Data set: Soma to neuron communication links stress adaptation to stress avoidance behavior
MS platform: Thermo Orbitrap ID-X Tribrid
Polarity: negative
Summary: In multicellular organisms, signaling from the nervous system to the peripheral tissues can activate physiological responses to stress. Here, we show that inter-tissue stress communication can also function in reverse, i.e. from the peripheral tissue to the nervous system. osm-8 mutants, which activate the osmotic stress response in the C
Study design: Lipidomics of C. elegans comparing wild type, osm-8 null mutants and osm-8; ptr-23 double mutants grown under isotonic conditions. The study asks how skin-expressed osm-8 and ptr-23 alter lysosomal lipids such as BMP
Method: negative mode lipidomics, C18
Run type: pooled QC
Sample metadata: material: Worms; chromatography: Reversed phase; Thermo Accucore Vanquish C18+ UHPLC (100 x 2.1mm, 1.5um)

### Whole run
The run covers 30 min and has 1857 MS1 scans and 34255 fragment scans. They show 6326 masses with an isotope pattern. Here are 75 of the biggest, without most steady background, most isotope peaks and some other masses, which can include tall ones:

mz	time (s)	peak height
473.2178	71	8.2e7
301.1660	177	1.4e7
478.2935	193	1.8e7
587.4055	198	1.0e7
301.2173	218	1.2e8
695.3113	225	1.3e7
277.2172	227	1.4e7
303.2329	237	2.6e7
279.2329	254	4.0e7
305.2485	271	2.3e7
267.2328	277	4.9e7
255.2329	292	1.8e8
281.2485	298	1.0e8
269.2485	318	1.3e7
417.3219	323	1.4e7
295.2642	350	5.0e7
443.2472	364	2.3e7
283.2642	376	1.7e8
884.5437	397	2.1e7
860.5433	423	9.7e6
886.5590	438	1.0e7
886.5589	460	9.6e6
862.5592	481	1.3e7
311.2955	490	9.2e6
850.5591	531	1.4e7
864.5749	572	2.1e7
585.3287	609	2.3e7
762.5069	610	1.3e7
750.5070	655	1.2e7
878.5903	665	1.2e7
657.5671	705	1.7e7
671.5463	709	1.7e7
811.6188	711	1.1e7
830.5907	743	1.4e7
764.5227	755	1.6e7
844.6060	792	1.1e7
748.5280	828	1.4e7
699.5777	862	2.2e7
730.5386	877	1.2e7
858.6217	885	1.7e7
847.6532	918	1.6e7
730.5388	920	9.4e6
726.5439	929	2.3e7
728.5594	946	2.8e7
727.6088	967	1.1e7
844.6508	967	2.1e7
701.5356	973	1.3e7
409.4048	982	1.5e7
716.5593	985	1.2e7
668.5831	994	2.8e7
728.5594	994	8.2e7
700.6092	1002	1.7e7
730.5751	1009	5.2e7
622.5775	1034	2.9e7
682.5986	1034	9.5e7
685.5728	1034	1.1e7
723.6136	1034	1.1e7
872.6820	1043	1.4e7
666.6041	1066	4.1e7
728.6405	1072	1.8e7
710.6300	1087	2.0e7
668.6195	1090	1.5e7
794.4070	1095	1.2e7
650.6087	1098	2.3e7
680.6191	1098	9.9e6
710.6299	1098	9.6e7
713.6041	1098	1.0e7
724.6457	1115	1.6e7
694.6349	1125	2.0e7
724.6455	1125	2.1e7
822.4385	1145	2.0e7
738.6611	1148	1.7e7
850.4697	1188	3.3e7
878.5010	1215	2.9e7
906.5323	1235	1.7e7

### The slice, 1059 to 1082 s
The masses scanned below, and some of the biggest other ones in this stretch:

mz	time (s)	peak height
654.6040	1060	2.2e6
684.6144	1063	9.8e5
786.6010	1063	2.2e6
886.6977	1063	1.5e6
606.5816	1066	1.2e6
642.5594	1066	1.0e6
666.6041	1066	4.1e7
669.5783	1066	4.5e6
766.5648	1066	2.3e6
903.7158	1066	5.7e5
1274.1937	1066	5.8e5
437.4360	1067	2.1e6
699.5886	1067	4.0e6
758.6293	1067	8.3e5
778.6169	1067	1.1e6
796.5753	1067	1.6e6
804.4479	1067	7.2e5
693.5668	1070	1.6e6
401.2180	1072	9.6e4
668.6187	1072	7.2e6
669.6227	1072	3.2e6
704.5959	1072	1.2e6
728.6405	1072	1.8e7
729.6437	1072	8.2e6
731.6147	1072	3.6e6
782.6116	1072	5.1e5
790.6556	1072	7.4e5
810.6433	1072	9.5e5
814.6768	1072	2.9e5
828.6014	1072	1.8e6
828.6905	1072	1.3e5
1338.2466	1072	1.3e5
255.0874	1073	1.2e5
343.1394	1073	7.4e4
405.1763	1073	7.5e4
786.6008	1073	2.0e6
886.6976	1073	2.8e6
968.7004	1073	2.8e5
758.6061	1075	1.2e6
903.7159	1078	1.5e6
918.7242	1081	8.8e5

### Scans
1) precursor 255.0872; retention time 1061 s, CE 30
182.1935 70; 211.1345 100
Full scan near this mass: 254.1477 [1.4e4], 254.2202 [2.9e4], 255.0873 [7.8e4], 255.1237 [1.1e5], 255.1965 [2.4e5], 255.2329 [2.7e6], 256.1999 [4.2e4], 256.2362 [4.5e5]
Best ion formula, uncertain: C12H15O6-. A better scan would help confirm this. The spectrum may be mixed.

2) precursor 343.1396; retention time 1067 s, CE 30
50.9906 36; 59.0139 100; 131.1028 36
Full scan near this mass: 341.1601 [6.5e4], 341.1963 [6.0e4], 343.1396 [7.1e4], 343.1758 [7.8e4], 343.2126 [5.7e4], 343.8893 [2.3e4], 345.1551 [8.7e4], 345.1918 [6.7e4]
Best ion formula, uncertain: C16H23O8-. The spectrum may be mixed.
Annotated peaks: 59.0139 C2H3O2-

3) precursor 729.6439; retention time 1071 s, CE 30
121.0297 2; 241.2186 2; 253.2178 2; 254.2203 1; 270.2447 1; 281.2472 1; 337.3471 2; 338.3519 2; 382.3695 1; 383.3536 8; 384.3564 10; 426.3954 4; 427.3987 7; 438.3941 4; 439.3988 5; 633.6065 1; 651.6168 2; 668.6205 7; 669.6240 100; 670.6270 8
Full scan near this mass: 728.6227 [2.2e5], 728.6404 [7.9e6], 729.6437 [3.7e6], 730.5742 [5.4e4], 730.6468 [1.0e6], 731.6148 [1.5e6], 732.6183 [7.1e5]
Best ion formula, uncertain: C43H86NO7-. What was isolated is the M+1 isotope of that ion.

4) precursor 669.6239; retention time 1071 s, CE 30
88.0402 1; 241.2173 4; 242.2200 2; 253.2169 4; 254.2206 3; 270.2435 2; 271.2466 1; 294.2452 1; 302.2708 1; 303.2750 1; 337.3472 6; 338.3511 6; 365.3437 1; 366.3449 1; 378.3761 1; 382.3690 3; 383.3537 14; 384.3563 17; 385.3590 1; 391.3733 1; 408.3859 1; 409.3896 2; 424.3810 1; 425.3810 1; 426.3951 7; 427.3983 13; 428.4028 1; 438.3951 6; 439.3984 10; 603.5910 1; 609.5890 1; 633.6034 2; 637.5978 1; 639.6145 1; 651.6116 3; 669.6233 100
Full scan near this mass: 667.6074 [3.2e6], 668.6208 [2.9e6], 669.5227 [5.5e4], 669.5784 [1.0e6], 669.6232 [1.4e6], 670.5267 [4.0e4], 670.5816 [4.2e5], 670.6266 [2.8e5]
Best ion formula, uncertain: C41H82NO5-. What was isolated is the M+1 isotope of that ion.

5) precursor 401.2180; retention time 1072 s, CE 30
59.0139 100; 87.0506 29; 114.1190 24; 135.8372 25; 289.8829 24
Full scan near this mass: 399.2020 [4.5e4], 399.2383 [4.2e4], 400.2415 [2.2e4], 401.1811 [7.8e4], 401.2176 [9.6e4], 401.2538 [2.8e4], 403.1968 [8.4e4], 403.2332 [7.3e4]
Best ion formula, uncertain: C20H33O8-. Some main peaks are unassigned, so the spectrum may be mixed. The spectrum may be mixed.

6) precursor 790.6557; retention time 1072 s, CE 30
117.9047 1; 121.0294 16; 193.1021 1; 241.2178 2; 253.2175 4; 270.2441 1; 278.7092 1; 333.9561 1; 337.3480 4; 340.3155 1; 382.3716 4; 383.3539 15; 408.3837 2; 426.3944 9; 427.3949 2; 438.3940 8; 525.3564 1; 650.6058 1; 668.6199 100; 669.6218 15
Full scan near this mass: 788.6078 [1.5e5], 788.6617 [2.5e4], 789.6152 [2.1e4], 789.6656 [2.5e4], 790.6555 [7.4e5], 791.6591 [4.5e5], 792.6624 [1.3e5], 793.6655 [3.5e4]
Best ion formula, uncertain: C48H88NO7-.
Annotated peaks: 121.0294 C7H5O2- | 337.3480 C23H45O- | 383.3539 C24H47O3- | 426.3944 C26H52NO3- | 438.3940 C27H52NO3- | 668.6199 C41H82NO5-

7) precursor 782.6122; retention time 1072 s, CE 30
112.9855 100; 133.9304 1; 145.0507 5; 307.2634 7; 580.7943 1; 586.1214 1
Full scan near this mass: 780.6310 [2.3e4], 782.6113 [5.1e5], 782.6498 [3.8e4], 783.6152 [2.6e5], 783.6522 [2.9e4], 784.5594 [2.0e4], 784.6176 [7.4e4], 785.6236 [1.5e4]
Likely the lipid Cer 41:0;O4 (C41H83NO5, [M+CF3COO]-). Another ion of the same compound would help confirm this.
Annotated peaks: 112.9855 C2F3O2- | 145.0507 C6H9O4- | 307.2634 C20H35O2-

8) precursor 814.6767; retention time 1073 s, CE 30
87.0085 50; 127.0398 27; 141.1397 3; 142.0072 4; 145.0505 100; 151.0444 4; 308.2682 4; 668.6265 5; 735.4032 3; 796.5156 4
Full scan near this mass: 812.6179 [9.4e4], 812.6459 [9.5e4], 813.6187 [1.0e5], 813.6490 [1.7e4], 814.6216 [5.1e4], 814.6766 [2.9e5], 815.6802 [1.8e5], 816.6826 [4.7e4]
No annotation.

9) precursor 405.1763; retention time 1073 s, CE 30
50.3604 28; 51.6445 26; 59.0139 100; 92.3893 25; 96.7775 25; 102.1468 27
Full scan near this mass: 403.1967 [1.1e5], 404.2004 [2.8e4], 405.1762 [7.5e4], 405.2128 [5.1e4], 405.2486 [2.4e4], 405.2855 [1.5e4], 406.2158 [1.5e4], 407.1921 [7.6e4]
Best ion formula, uncertain: C18H29O10-. A better scan would help confirm this. The spectrum may be mixed.

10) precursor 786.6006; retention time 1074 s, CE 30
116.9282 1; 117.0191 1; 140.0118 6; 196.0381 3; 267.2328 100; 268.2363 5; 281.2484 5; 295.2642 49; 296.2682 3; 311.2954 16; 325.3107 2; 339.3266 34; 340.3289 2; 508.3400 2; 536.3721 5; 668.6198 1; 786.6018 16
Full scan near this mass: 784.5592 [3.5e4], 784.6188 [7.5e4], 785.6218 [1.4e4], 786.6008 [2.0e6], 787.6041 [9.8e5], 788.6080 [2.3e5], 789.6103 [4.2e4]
PE 39:1, C44H86NO8P, [M-H]-; phosphatidylethanolamine by its class-specific fragments.
Annotated peaks: 140.0118 C2H7NO4P- | 267.2328 C17H31O2- | 281.2484 C18H33O2- | 295.2642 C19H35O2- | 311.2954 C20H39O2- | 339.3266 C22H43O2- | 536.3721 C27H55NO7P- | 786.6018 C44H85NO8P- (precursor)

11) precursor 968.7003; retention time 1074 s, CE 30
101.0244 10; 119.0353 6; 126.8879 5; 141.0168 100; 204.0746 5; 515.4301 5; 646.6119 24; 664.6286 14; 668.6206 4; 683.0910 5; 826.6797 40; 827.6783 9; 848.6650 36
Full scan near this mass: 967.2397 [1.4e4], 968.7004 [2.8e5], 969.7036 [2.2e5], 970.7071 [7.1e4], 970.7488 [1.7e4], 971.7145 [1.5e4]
Unknown.

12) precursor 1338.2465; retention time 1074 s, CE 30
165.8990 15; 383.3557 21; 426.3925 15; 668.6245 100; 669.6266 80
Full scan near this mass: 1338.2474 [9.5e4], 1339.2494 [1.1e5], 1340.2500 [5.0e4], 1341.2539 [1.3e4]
Appears at about the same time as scan 7, and the two masses fit one molecule, C41H83NO5, as [M+CF3COO]- there and [2M-H]- here. So this ion is probably C82H165N2O10-.

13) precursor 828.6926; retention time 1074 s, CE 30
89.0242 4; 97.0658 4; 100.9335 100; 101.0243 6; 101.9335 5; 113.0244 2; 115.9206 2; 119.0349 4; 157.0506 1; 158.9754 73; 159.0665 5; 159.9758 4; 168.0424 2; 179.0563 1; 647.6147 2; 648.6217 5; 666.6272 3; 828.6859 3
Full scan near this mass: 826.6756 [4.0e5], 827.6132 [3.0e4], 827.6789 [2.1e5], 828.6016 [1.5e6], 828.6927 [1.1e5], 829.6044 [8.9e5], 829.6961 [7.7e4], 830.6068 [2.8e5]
Best ion formula, uncertain: C48H94NO9-. Some main peaks are unassigned, so the spectrum may be mixed. The spectrum may be mixed.

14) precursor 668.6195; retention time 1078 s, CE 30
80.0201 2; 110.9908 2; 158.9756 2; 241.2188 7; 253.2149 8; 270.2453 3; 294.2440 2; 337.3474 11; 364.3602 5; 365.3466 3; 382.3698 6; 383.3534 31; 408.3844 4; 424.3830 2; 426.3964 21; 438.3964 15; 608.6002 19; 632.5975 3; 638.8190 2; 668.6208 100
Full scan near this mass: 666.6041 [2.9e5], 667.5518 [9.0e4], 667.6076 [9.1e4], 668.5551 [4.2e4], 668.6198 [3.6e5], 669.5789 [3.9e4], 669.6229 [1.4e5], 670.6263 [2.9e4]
Comes out with scan 7, and together they fit one molecule, C41H83NO5, as [M+CF3COO]- there and [M-H]- here. That would make the ion C41H82NO5-.
Annotated peaks: 294.2440 C18H32NO2- | 337.3474 C23H45O- | 382.3698 C24H48NO2- | 383.3534 C24H47O3- | 408.3844 C26H50NO2- | 426.3964 C26H52NO3- | 438.3964 C27H52NO3- | 608.6002 C39H78NO3- (loss of C2H4O2) | 632.5975 C41H78NO3- (loss of 2 H2O) | 668.6208 C41H82NO5- (precursor)

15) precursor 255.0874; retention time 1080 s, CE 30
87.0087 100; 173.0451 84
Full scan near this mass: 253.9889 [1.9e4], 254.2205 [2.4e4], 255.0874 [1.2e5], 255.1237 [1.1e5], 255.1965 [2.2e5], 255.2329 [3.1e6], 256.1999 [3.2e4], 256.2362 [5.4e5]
The ion is C12H15O6-.
Annotated peaks: 87.0087 C3H3O3- | 173.0451 C7H9O5- (loss of C5H6O)

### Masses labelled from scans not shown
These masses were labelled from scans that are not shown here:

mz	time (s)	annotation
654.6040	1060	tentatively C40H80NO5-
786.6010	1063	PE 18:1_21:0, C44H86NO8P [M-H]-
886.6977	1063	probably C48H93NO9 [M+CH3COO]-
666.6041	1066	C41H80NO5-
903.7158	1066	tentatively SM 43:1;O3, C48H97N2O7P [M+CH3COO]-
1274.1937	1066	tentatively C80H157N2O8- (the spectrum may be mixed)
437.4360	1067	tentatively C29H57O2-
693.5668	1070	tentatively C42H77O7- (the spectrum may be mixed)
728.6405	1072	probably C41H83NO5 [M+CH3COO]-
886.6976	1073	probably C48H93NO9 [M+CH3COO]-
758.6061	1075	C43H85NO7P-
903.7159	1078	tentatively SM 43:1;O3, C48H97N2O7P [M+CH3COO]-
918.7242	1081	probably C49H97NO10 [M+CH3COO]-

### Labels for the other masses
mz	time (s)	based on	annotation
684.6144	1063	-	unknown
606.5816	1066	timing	probably [M-H]- of the molecule that gives 666.6041 (C39H77NO3)
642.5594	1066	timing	probably [M+Cl]- of the molecule that gives 666.6041 (C39H77NO3)
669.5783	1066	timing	probably [M+NO3]- of the molecule that gives 666.6041 (C39H77NO3)
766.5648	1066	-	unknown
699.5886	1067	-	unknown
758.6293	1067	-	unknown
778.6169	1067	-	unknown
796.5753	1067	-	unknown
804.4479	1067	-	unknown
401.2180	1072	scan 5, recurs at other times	tentatively C20H33O8- (the spectrum may be mixed) (perhaps background, or a peak's tail)
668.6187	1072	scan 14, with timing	probably [M-H]- of the molecule that gives 782.6116 (likely Cer 41:0;O4)
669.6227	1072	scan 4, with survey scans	probably an isotope peak of 668.6187
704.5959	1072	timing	probably [M+Cl]- of the molecule that gives 782.6116 (likely Cer 41:0;O4)
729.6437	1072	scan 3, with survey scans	probably an isotope peak of 728.6405
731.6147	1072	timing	probably [M+NO3]- of the molecule that gives 782.6116 (likely Cer 41:0;O4)
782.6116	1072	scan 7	likely Cer 41:0;O4, C41H83NO5 [M+CF3COO]-
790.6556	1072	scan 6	tentatively C48H88NO7-
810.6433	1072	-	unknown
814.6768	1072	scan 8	unknown
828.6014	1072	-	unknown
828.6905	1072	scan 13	tentatively C48H94NO9- (the spectrum may be mixed)
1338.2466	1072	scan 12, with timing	probably [2M-H]- of the molecule that gives 782.6116 (likely Cer 41:0;O4)
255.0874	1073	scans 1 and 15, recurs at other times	tentatively C12H15O6- (the spectrum may be mixed) (perhaps background, or a peak's tail)
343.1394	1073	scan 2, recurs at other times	tentatively C16H23O8- (the spectrum may be mixed) (perhaps background, or a peak's tail)
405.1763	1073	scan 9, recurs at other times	tentatively C18H29O10- (the spectrum may be mixed) (perhaps background, or a peak's tail)
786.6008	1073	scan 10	PE 39:1, C44H86NO8P [M-H]-
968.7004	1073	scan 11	unknown

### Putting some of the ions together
- At 1066 s, 4 masses probably come from one molecule, C39H77NO3: 666.6041 [M+CH3COO]-, 606.5816 [M-H]-, 642.5594 [M+Cl]- and 669.5783 [M+NO3]-.
- At 1072 s, 5 masses probably come from one molecule, likely Cer 41:0;O4 (C41H83NO5): 782.6116 [M+CF3COO]-, 668.6187 [M-H]-, 704.5959 [M+Cl]-, 731.6147 [M+NO3]- and 1338.2466 [2M-H]-.